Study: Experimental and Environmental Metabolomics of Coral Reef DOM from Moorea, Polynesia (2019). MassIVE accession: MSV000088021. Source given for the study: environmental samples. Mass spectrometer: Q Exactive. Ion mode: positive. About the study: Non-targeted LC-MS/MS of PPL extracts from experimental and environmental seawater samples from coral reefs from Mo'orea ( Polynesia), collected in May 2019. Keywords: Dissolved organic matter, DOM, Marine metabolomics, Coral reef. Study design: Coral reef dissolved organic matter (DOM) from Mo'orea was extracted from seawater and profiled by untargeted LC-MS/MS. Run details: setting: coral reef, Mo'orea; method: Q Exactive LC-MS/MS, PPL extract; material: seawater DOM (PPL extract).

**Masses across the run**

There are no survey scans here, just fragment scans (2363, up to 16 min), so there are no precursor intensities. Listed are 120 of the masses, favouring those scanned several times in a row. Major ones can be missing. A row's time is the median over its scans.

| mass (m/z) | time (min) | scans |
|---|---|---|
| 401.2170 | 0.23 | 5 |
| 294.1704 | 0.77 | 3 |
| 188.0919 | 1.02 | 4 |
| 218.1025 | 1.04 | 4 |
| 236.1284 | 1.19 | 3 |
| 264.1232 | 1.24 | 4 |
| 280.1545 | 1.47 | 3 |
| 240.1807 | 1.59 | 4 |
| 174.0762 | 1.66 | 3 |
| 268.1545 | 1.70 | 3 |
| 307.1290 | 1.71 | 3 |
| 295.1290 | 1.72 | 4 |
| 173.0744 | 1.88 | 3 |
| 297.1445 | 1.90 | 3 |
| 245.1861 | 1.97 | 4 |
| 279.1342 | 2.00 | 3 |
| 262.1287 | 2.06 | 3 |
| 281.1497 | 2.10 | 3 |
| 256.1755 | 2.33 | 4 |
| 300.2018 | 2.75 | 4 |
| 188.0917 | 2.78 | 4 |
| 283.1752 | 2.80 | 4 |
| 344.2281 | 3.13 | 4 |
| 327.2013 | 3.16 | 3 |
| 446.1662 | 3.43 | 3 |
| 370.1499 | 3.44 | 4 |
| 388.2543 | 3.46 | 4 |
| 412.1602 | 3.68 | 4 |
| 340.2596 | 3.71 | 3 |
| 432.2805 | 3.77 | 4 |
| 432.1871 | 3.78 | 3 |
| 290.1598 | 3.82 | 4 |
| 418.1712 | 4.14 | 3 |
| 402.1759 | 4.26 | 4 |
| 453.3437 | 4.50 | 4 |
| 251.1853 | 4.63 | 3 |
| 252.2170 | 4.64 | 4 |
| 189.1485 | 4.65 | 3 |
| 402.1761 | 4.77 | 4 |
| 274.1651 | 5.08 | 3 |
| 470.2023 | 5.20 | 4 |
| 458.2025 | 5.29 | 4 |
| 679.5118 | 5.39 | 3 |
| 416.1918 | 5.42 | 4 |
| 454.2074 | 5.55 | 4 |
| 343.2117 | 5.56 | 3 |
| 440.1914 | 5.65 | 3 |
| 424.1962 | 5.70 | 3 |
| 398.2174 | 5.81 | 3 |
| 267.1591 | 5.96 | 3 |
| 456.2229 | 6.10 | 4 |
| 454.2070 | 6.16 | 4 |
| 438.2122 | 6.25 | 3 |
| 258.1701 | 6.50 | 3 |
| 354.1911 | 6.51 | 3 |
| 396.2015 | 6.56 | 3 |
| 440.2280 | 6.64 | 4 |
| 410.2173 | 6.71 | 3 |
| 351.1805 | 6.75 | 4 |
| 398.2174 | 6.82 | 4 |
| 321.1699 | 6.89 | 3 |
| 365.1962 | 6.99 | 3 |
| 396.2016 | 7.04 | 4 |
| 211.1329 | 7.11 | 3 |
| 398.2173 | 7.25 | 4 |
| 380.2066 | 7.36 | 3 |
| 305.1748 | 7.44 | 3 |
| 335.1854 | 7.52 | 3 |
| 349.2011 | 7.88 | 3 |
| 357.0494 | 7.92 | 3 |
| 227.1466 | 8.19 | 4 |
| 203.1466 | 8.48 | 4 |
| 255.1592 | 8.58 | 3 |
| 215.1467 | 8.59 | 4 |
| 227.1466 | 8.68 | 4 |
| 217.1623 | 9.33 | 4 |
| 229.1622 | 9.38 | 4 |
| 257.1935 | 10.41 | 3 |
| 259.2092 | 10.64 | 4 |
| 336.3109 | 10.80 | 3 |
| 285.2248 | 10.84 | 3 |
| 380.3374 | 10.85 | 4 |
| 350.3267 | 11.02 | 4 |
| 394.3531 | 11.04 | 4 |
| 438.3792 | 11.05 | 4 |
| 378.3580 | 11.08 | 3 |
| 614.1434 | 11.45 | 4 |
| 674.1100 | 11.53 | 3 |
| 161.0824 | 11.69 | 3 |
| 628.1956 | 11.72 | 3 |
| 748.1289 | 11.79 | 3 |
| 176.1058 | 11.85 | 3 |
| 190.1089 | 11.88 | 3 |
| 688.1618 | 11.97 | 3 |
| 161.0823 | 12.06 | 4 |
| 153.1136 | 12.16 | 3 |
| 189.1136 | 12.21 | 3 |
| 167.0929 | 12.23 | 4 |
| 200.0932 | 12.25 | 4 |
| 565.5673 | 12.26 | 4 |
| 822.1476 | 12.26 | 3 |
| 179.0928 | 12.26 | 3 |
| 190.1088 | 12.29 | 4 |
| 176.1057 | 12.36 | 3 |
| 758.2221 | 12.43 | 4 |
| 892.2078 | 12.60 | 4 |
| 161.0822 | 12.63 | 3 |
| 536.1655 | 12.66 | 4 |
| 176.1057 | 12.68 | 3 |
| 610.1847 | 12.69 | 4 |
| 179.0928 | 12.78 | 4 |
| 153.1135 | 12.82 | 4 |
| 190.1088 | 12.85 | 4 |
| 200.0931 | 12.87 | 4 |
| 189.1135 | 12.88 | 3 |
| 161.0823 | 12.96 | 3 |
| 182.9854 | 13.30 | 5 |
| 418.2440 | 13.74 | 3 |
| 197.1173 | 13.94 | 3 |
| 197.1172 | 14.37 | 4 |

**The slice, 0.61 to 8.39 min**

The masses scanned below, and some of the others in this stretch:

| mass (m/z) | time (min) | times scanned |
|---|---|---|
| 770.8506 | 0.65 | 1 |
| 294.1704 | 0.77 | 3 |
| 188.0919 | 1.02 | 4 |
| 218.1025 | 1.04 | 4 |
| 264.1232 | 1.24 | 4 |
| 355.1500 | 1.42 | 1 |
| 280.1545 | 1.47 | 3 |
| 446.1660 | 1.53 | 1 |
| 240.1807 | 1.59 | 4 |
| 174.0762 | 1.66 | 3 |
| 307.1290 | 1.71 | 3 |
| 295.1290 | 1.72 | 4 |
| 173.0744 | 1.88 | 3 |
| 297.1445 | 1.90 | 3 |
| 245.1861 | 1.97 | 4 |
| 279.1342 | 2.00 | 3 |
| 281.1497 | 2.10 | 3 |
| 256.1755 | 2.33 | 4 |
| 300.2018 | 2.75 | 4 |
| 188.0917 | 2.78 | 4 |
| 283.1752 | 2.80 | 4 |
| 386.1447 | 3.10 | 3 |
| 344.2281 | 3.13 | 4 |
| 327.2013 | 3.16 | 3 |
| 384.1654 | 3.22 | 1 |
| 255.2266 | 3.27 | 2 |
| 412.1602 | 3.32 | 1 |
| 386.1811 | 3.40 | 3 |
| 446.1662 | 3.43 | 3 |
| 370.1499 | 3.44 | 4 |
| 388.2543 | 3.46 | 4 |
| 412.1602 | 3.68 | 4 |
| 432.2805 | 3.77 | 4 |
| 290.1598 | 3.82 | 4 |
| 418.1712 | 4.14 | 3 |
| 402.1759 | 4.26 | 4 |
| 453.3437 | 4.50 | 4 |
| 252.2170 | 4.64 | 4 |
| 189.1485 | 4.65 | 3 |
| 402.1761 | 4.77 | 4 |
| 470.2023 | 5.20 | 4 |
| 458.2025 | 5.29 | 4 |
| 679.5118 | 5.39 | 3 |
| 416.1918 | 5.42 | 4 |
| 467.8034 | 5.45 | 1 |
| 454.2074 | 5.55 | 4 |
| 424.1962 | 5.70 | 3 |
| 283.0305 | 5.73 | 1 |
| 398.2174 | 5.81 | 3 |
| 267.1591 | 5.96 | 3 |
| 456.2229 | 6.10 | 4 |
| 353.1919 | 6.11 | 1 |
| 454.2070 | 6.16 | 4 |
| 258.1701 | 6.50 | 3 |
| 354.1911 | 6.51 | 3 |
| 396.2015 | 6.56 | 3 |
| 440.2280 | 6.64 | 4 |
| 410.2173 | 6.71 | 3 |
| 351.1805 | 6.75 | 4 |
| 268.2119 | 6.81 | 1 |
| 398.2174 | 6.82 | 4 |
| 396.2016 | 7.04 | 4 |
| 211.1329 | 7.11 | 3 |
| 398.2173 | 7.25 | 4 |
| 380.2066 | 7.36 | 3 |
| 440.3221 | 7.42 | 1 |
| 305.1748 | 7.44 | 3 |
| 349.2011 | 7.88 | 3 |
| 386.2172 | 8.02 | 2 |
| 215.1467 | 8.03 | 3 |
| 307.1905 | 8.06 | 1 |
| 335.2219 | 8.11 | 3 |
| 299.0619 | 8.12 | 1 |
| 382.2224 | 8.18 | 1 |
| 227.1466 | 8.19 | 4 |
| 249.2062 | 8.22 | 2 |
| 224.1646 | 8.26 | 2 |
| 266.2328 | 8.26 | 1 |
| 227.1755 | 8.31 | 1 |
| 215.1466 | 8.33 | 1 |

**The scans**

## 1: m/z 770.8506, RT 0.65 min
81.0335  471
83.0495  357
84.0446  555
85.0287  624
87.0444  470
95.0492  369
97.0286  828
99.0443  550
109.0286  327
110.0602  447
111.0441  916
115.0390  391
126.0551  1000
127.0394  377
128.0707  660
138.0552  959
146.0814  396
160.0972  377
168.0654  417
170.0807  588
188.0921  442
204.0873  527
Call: Fragments with one fitting formula: 168.0654 C8H10NO3+, 160.0972 C7H14NO3+, 146.0814 C6H12NO3+, 138.0552 C7H8NO2+, 128.0707 C6H10NO2+, 127.0394 C6H7O3+, 126.0551 C6H8NO2+, 115.0390 C5H7O3+, 111.0441 C6H7O2+, 110.0602 C6H8NO+, 109.0286 C6H5O2+, 99.0443 C5H7O2+, 97.0286 C5H5O2+, 95.0492 C6H7O+, 87.0444 C4H7O2+, 85.0287 C4H5O2+, 84.0446 C4H6NO+, 83.0495 C5H7O+, 81.0335 C5H5O+. Commonly read as 84.0446 (glutamate or glutamine fragment), though other structures fit.

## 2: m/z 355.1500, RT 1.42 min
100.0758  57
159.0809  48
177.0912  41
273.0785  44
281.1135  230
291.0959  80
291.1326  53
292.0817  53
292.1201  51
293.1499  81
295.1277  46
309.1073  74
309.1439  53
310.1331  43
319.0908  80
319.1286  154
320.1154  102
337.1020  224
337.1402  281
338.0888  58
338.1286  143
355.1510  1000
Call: Tentative composition C16H23N2O7+. (p = 0.75).
Peak formulas, by exact mass: 355.1510 = C16H23N2O7+ precursor; 337.1402 = C16H21N2O6+; 319.1286 = C16H19N2O5+; 309.1439 = C15H21N2O5+; 309.1073 = C14H17N2O6+; 293.1499 = C15H21N2O4+; 292.0817 = C14H14NO6+; 281.1135 = C13H17N2O5+; 177.0912 = C11H13O2+; 159.0809 = C11H11O+; 100.0758 = C5H10NO+

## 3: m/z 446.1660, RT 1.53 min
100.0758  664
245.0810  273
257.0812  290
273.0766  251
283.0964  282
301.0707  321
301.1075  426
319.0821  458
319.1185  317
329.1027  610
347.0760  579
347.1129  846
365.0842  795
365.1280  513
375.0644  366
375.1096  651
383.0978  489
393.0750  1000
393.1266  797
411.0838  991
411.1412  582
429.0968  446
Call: Ion formula C19H28NO11+; adduct and structure open. (p = 0.99).
Peak formulas, by exact mass: 393.1266 = C15H23NO11+•; 383.0978 = C17H19O10+; 347.1129 = C18H19O7+; 347.0760 = C17H15O8+; 329.1027 = C18H17O6+; 319.1185 = C17H19O6+; 319.0821 = C16H15O7+; 301.1075 = C17H17O5+; 301.0707 = C16H13O6+; 283.0964 = C17H15O4+; 245.0810 = C14H13O4+

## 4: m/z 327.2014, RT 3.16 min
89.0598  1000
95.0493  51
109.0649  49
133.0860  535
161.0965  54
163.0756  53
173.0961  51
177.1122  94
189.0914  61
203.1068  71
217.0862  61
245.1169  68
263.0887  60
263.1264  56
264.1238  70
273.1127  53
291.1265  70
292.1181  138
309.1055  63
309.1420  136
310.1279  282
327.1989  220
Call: [M+H]+ of C14H30O8; a weak lead is heptaethylene glycol, OCCOCCOCCOCCOCCOCCOCCO or something close to it. (p = 0.68).
Structure candidates for C14H30O8 [M+H]+, most likely first: heptaethylene glycol, OCCOCCOCCOCCOCCOCCOCCO: 13%; something else: 87%
Peak formulas, by exact mass: 327.1989 = C14H31O8+ precursor; 177.1122 = C8H17O4+; 173.0961 = C12H13O+; 163.0756 = C10H11O2+; 161.0965 = C11H13O+; 133.0860 = C6H13O3+; 109.0649 = C7H9O+; 95.0493 = C6H7O+; 89.0598 = C4H9O2+

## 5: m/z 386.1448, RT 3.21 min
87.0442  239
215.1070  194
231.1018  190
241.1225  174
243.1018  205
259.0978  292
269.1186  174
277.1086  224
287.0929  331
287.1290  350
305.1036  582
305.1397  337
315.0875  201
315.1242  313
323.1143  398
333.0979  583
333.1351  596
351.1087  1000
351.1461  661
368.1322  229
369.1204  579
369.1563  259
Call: C17H24NO9+; most likely C17H20O9 as [M+NH4]+. No structure assigned.

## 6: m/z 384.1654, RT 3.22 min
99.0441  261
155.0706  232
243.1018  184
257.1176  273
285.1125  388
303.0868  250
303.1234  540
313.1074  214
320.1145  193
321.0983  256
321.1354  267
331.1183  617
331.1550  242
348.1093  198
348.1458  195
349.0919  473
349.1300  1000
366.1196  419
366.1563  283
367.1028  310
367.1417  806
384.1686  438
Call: Ion formula C18H26NO8+; adduct and structure open. (p = 1.00).
Peak formulas, by exact mass: 384.1686 = C18H26NO8+ precursor; 366.1563 = C18H24NO7+; 331.1183 = C18H19O6+; 321.0983 = C16H17O7+; 313.1074 = C18H17O5+; 303.1234 = C17H19O5+; 303.0868 = C16H15O6+; 285.1125 = C17H17O4+; 257.1176 = C16H17O3+; 243.1018 = C15H15O3+; 155.0706 = C8H11O3+; 99.0441 = C5H7O2+

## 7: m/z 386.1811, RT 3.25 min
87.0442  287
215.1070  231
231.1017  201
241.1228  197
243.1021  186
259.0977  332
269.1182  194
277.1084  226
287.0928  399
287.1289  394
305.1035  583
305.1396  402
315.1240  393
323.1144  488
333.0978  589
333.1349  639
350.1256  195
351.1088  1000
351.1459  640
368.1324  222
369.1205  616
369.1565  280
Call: C18H28NO8+; most likely C18H24O8 as [M+NH4]+. No structure assigned.

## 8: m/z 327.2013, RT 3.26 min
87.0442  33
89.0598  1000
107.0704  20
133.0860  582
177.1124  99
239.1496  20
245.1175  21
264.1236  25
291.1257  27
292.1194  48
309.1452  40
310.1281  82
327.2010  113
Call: [M+H]+ of C14H30O8; a weak lead is heptaethylene glycol, OCCOCCOCCOCCOCCOCCOCCO or something close to it. (p = 0.70).
Structure candidates for C14H30O8 [M+H]+, most likely first: heptaethylene glycol, OCCOCCOCCOCCOCCOCCOCCO: 14%; something else: 86%
Peak formulas, by exact mass: 327.2010 = C14H31O8+ precursor; 177.1124 = C8H17O4+; 133.0860 = C6H13O3+; 89.0598 = C4H9O2+

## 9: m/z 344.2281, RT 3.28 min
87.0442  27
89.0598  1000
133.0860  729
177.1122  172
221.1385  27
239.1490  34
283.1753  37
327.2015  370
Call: Appears at about the same time as scan 4, and together they fit one molecule, C14H30O8, as [M+H]+ there and [M+NH4]+ here. heptaethylene glycol, OCCOCCOCCOCCOCCOCCOCCO; C14H30O8, [M+NH4]+. No standard was run. (p = 0.96).
Structure candidates for C14H30O8 [M+NH4]+, most likely first: heptaethylene glycol, OCCOCCOCCOCCOCCOCCOCCO: 96%; something else: 4%
Peak formulas, by exact mass: 327.2015 = C14H31O8+; 177.1122 = C8H17O4+ from *CCOCCOCCOCCO; 133.0860 = C6H13O3+ from *CCOCCOCCO; 89.0598 = C4H9O2+ from *CCOCCO

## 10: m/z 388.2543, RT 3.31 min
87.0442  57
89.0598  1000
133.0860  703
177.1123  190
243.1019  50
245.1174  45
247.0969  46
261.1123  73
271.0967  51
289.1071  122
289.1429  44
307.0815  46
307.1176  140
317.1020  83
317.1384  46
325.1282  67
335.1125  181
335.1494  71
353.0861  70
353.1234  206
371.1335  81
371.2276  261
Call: Tentatively Octaethylene glycol, OCCOCCOCCOCCOCCOCCOCCOCCO (C16H34O9, [M+NH4]+). (p = 0.61). Class: Organooxygen compounds.
Structure candidates for C16H34O9 [M+NH4]+, most likely first: Octaethylene glycol, OCCOCCOCCOCCOCCOCCOCCOCCO: 61%; something else: 39%
Peak formulas, by exact mass: 371.2276 = C16H35O9+; 177.1123 = C8H17O4+; 133.0860 = C6H13O3+; 89.0598 = C4H9O2+; 87.0442 = C4H7O2+

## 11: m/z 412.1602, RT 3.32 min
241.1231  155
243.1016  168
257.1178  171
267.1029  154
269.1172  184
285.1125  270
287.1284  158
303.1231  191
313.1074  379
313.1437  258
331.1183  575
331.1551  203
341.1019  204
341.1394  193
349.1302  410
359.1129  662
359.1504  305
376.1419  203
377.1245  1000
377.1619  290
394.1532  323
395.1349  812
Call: C19H26NO9+; most likely C19H22O9 as [M+NH4]+. No structure assigned. (p = 0.90).
Peak formulas, by exact mass: 395.1349 = C19H23O9+; 377.1245 = C19H21O8+; 359.1129 = C19H19O7+; 341.1019 = C19H17O6+; 331.1183 = C18H19O6+; 313.1074 = C18H17O5+; 303.1231 = C17H19O5+; 287.1284 = C17H19O4+; 285.1125 = C17H17O4+; 269.1172 = C17H17O3+; 257.1178 = C16H17O3+; 243.1016 = C15H15O3+; 241.1231 = C16H17O2+

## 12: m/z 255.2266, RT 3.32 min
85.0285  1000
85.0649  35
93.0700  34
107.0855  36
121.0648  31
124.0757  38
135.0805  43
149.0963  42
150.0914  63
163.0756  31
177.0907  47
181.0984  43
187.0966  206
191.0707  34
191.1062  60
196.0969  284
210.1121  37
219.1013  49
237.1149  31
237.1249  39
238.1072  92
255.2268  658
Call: No confident match or formula.

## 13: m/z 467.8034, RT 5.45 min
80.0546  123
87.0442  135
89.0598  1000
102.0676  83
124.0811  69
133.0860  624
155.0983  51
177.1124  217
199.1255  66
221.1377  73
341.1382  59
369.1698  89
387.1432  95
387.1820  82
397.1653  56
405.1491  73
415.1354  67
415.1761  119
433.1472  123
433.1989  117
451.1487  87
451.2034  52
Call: Fragments with one fitting formula: 133.0860 C6H13O3+, 89.0598 C4H9O2+, 87.0442 C4H7O2+. Commonly read as 133.0860 (polyethylene glycol unit), 89.0598 (polyethylene glycol unit), though other structures fit.

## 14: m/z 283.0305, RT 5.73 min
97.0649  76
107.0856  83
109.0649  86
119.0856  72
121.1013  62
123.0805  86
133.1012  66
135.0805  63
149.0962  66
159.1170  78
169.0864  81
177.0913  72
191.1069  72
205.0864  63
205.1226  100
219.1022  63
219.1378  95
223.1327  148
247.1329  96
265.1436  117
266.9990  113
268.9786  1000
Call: Not annotated.

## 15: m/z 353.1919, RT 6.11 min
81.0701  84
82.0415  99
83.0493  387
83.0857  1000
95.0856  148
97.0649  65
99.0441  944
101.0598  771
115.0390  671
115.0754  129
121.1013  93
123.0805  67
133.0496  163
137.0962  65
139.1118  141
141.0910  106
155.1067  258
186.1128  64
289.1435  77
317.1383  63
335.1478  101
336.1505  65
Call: Candidate ion formulas, none certain: C14H29N2O8+ 0.60. If C14H29N2O8+: assigned product ions: 186.1128 C9H16NO3+, 155.1067 C9H15O2+, 141.0910 C8H13O2+, 139.1118 C9H15O+, 137.0962 C9H13O+, 133.0496 C5H9O4+, 123.0805 C8H11O+, 121.1013 C9H13+, 115.0754 C6H11O2+, 115.0390 C5H7O3+, 101.0598 C5H9O2+, 99.0441 C5H7O2+, 97.0649 C6H9O+, 95.0856 C7H11+, 83.0857 C6H11+, 83.0493 C5H7O+, 81.0701 C6H9+.

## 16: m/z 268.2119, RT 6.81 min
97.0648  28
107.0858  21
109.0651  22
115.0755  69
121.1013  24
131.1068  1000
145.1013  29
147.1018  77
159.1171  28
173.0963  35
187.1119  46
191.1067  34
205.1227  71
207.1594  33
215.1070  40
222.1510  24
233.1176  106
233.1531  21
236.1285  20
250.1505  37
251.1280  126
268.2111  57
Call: Tentative composition C12H30NO5+. (p = 0.53).
Peak formulas, by exact mass: 268.2111 = C12H30NO5+ precursor; 147.1018 = C7H15O3+; 131.1068 = C7H15O2+; 115.0755 = C6H11O2+

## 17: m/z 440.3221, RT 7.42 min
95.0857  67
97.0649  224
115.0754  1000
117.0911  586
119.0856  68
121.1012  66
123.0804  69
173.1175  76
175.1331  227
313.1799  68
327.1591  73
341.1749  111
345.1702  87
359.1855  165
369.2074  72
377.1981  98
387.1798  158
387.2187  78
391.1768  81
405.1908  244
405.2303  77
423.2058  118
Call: C21H46NO8+; most likely C21H42O8 as [M+NH4]+. No structure assigned. This scan alone may not settle the call. (p = 0.90).
Peak formulas, by exact mass: 175.1331 = C9H19O3+; 173.1175 = C9H17O3+; 123.0804 = C8H11O+; 121.1012 = C9H13+; 119.0856 = C9H11+; 117.0911 = C6H13O2+; 115.0754 = C6H11O2+; 97.0649 = C6H9O+; 95.0857 = C7H11+

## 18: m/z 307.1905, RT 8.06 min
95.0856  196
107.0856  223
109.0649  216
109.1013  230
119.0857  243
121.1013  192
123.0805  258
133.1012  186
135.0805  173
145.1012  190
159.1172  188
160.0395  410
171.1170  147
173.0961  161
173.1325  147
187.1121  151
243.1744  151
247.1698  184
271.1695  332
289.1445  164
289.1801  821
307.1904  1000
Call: Ion formula C18H27O4+; adduct and structure open. (p = 1.00).
Peak formulas, by exact mass: 307.1904 = C18H27O4+ precursor; 289.1801 = C18H25O3+; 271.1695 = C18H23O2+; 247.1698 = C16H23O2+; 243.1744 = C17H23O+; 187.1121 = C13H15O+; 173.1325 = C13H17+; 173.0961 = C12H13O+; 171.1170 = C13H15+; 159.1172 = C12H15+; 145.1012 = C11H13+; 135.0805 = C9H11O+; 133.1012 = C10H13+; 123.0805 = C8H11O+; 121.1013 = C9H13+; 119.0857 = C9H11+; 109.1013 = C8H13+; 109.0649 = C7H9O+; 107.0856 = C8H11+; 95.0856 = C7H11+

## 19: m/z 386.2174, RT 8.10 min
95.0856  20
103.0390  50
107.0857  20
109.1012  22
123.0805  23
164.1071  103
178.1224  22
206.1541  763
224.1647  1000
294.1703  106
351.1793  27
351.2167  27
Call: C19H32NO7+; most likely C19H31NO7 as [M+H]+. No structure assigned. (p = 0.95).
Peak formulas, by exact mass: 294.1703 = C16H24NO4+; 224.1647 = C13H22NO2+; 206.1541 = C13H20NO+; 164.1071 = C10H14NO+; 103.0390 = C4H7O3+

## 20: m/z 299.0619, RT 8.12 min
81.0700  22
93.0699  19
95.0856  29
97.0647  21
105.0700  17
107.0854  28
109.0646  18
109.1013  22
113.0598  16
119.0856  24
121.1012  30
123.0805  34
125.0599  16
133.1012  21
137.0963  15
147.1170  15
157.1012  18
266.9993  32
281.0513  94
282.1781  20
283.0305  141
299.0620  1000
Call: Neutral losses: H2O to 281.0513. Fragments with one fitting formula: 109.0646 C7H9O+, 97.0647 C6H9O+, 95.0856 C7H11+, 93.0699 C7H9+, 81.0700 C6H9+.

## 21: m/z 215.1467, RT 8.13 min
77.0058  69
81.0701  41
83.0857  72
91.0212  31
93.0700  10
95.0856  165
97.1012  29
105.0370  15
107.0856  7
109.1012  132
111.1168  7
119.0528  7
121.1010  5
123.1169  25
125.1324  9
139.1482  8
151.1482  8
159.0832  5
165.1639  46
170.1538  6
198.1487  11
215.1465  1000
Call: C12H23OS+; most likely C12H22OS as [M+H]+. No structure assigned. (p = 0.92).
Peak formulas, by exact mass: 215.1465 = C12H23OS+ precursor; 165.1639 = C12H21+; 151.1482 = C11H19+; 139.1482 = C10H19+; 125.1324 = C9H17+; 123.1169 = C9H15+; 119.0528 = C5H11OS+; 111.1168 = C8H15+; 109.1012 = C8H13+; 107.0856 = C8H11+; 105.0370 = C4H9OS+; 97.1012 = C7H13+; 95.0856 = C7H11+; 93.0700 = C7H9+; 91.0212 = C3H7OS+; 83.0857 = C6H11+; 81.0701 = C6H9+; 77.0058 = C2H5OS+

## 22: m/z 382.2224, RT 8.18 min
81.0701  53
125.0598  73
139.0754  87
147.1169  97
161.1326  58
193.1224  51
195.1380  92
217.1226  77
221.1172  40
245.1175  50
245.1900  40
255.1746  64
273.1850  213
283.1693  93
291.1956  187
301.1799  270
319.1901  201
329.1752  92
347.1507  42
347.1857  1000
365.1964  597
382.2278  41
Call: C20H32NO6+; most likely C20H28O6 as [M+NH4]+. No structure assigned. (p = 0.99).
Peak formulas, by exact mass: 365.1964 = C20H29O6+; 347.1857 = C20H27O5+; 329.1752 = C20H25O4+; 319.1901 = C19H27O4+; 301.1799 = C19H25O3+; 291.1956 = C18H27O3+; 283.1693 = C19H23O2+; 273.1850 = C18H25O2+; 255.1746 = C18H23O+; 245.1900 = C17H25O+; 217.1226 = C14H17O2+; 195.1380 = C12H19O2+; 193.1224 = C12H17O2+; 161.1326 = C12H17+; 147.1169 = C11H15+; 139.0754 = C8H11O2+; 125.0598 = C7H9O2+; 81.0701 = C6H9+

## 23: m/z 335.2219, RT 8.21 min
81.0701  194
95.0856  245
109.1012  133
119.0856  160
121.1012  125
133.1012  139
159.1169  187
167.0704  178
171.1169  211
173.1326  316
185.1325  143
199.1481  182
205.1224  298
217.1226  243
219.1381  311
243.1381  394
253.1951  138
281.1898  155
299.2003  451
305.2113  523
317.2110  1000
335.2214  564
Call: Ion formula C20H31O4+; adduct and structure open. (p = 1.00).
Peak formulas, by exact mass: 335.2214 = C20H31O4+ precursor; 317.2110 = C20H29O3+; 305.2113 = C19H29O3+; 299.2003 = C20H27O2+; 281.1898 = C20H25O+; 253.1951 = C19H25+; 219.1381 = C14H19O2+; 217.1226 = C14H17O2+; 205.1224 = C13H17O2+; 199.1481 = C15H19+; 185.1325 = C14H17+; 173.1326 = C13H17+; 171.1169 = C13H15+; 167.0704 = C9H11O3+; 159.1169 = C12H15+; 133.1012 = C10H13+; 121.1012 = C9H13+; 119.0856 = C9H11+; 109.1012 = C8H13+; 95.0856 = C7H11+; 81.0701 = C6H9+

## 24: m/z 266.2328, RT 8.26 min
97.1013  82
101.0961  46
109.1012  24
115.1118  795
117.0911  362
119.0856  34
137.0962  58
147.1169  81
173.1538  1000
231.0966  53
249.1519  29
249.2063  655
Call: [M+NH4]+ of C13H28O4, probably Tri(propylene glycol) butyl ether, CCCCOCC(C)OCC(C)OCC(C)O. (p = 0.70).
Structure candidates for C13H28O4 [M+NH4]+, most likely first: Tri(propylene glycol) butyl ether, CCCCOCC(C)OCC(C)OCC(C)O: 70%; 3-[3-(3-butoxypropoxy)propoxy]propan-1-ol, CCCCOCCCOCCCOCCCO: 8%; something else: 22%
Peak formulas, by exact mass: 249.2063 = C13H29O4+; 173.1538 = C10H21O2+ from *C(C)COC(C)COCCCC; 137.0962 = C9H13O+; 117.0911 = C6H13O2+ from *CC(C)OCC(C)O; 115.1118 = C7H15O+ from *C(C)COCCCC; 101.0961 = C6H13O+; 97.1013 = C7H13+

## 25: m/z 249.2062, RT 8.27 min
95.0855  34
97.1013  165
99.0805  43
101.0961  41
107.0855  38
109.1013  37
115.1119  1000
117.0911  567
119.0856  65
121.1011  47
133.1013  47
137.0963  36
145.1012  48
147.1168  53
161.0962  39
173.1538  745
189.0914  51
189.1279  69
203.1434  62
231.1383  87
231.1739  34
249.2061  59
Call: Comes out with scan 24, and together they fit one molecule, C13H28O4, as [M+NH4]+ there and [M+H]+ here. That would make the ion C13H29O4+.
Peak formulas, by exact mass: 249.2061 = C13H29O4+ precursor; 173.1538 = C10H21O2+; 147.1168 = C11H15+; 133.1013 = C10H13+; 121.1011 = C9H13+; 119.0856 = C9H11+; 117.0911 = C6H13O2+; 115.1119 = C7H15O+; 101.0961 = C6H13O+; 99.0805 = C6H11O+; 97.1013 = C7H13+

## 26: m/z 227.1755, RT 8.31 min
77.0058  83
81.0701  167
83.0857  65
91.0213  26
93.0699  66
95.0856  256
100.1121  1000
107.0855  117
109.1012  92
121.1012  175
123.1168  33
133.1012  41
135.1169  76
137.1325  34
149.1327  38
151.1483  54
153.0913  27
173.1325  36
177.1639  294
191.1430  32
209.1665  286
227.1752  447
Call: Ion formula C12H23N2O2+; adduct and structure open. (p = 0.97).
Peak formulas, by exact mass: 227.1752 = C12H23N2O2+ precursor; 151.1483 = C11H19+; 135.1169 = C10H15+; 133.1012 = C10H13+; 121.1012 = C9H13+; 109.1012 = C8H13+; 107.0855 = C8H11+; 100.1121 = C6H14N+; 95.0856 = C7H11+; 93.0699 = C7H9+; 83.0857 = C6H11+; 81.0701 = C6H9+

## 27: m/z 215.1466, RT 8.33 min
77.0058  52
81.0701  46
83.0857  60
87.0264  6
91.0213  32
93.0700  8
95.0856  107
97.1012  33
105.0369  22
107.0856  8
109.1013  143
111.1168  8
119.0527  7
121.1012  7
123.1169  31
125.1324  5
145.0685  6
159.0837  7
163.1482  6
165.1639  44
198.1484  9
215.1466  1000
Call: C12H23OS+; most likely C12H22OS as [M+H]+. No structure assigned. (p = 0.92).
Peak formulas, by exact mass: 215.1466 = C12H23OS+ precursor; 165.1639 = C12H21+; 163.1482 = C12H19+; 159.0837 = C8H15OS+; 123.1169 = C9H15+; 121.1012 = C9H13+; 119.0527 = C5H11OS+; 111.1168 = C8H15+; 109.1013 = C8H13+; 107.0856 = C8H11+; 105.0369 = C4H9OS+; 97.1012 = C7H13+; 95.0856 = C7H11+; 93.0700 = C7H9+; 91.0213 = C3H7OS+; 87.0264 = C4H7S+; 83.0857 = C6H11+; 81.0701 = C6H9+; 77.0058 = C2H5OS+

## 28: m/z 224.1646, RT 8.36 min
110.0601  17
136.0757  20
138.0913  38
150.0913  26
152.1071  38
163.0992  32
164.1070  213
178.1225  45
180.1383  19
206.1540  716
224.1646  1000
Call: C13H22NO2+; most likely C13H21NO2 as [M+H]+. No structure assigned. (p = 0.85).
Peak formulas, by exact mass: 224.1646 = C13H22NO2+ precursor; 206.1540 = C13H20NO+; 178.1225 = C11H16NO+; 164.1070 = C10H14NO+; 152.1071 = C9H14NO+; 138.0913 = C8H12NO+

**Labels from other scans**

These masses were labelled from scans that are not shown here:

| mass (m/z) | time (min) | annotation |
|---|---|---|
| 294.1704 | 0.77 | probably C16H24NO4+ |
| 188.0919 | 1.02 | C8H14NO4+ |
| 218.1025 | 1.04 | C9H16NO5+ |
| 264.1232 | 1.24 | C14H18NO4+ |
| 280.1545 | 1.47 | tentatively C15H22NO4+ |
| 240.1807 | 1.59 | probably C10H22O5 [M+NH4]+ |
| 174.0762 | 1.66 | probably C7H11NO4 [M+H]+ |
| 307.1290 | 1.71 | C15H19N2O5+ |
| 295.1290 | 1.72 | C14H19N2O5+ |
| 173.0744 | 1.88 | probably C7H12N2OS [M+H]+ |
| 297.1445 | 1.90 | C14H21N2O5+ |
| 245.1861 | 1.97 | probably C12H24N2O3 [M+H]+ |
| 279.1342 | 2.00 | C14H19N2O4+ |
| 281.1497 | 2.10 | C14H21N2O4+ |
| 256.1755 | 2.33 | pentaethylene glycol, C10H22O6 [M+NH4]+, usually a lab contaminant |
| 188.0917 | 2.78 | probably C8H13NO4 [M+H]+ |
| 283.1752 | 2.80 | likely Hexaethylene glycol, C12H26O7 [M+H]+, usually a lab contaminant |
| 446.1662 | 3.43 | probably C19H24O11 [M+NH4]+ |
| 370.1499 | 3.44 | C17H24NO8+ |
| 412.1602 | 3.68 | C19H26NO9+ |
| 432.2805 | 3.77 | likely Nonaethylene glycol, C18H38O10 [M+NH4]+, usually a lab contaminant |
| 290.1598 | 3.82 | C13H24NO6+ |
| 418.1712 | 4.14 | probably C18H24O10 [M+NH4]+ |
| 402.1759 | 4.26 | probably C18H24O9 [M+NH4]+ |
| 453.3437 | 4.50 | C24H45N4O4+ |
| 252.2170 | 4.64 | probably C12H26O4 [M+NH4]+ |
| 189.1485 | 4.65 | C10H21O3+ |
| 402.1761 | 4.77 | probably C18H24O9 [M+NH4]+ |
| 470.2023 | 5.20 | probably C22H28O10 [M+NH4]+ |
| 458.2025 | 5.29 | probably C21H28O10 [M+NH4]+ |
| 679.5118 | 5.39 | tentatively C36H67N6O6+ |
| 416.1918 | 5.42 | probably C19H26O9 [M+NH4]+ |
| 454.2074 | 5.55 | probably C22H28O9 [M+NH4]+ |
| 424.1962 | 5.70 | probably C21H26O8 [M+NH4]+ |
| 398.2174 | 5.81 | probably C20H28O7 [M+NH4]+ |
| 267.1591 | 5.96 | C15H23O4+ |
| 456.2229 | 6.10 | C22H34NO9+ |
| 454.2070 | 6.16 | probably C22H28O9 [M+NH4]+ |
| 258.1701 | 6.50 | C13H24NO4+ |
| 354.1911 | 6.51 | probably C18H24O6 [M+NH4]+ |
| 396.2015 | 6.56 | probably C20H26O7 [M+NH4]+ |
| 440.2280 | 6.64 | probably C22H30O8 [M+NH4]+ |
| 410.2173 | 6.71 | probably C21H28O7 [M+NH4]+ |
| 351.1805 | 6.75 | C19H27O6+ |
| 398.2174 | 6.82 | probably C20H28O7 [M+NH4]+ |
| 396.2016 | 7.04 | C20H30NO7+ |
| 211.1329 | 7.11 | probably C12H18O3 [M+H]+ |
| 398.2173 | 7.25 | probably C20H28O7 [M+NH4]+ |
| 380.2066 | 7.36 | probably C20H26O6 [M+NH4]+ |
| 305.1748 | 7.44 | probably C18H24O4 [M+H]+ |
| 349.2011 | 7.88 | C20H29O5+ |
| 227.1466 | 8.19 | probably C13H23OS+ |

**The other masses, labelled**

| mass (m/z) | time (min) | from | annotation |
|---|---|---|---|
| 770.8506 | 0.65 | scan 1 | unknown |
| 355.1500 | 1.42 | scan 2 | tentatively C16H23N2O7+ |
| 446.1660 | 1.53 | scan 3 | C19H28NO11+ |
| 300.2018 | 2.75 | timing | probably [M+NH4]+ of the molecule that gives 283.1752 (likely Hexaethylene glycol), usually a lab contaminant |
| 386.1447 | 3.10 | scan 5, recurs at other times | probably C17H20O9 [M+NH4]+ (perhaps background, or a peak's tail) |
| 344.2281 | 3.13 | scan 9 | heptaethylene glycol, C14H30O8 [M+NH4]+, usually a lab contaminant |
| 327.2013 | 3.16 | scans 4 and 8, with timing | probably [M+H]+ of the molecule that gives 344.2281 (heptaethylene glycol), usually a lab contaminant |
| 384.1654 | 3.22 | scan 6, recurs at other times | C18H26NO8+ (perhaps background, or a peak's tail) |
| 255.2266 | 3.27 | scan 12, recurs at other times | unknown (perhaps background, or a peak's tail) |
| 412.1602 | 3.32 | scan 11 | probably C19H22O9 [M+NH4]+ |
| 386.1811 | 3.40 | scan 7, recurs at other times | probably C18H24O8 [M+NH4]+ (perhaps background, or a peak's tail) |
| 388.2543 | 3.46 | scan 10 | tentatively Octaethylene glycol, C16H34O9 [M+NH4]+, usually a lab contaminant |
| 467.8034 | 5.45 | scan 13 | unknown |
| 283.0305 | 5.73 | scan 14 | unknown |
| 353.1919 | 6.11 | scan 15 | unknown |
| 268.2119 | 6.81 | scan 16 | tentatively C12H30NO5+ |
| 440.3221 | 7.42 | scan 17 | probably C21H42O8 [M+NH4]+ |
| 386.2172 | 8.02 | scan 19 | probably C19H31NO7 [M+H]+ |
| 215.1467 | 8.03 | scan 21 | probably C12H22OS [M+H]+ |
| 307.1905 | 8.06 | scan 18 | C18H27O4+ |
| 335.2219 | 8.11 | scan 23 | C20H31O4+ |
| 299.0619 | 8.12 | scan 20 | unknown |
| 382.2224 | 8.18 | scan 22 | probably C20H28O6 [M+NH4]+ |
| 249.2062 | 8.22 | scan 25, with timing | probably [M+H]+ of the molecule that gives 266.2328 (likely Tri(propylene glycol) butyl ether), usually a lab contaminant |
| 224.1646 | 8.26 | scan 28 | probably C13H21NO2 [M+H]+ |
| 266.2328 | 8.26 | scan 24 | likely Tri(propylene glycol) butyl ether, C13H28O4 [M+NH4]+, usually a lab contaminant |
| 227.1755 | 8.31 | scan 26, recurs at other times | C12H23N2O2+ (perhaps background, or a peak's tail) |
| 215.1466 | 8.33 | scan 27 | probably C12H22OS [M+H]+ |

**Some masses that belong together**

- At 2.80 min, 2 masses probably come from one molecule, likely Hexaethylene glycol (C12H26O7), usually a lab contaminant: 283.1752 [M+H]+ and 300.2018 [M+NH4]+.
- At 3.13 min, 2 masses probably come from one molecule, heptaethylene glycol (C14H30O8), usually a lab contaminant: 344.2281 [M+NH4]+ and 327.2013 [M+H]+.
- At 8.26 min, 2 masses probably come from one molecule, likely Tri(propylene glycol) butyl ether (C13H28O4), usually a lab contaminant: 266.2328 [M+NH4]+ and 249.2062 [M+H]+.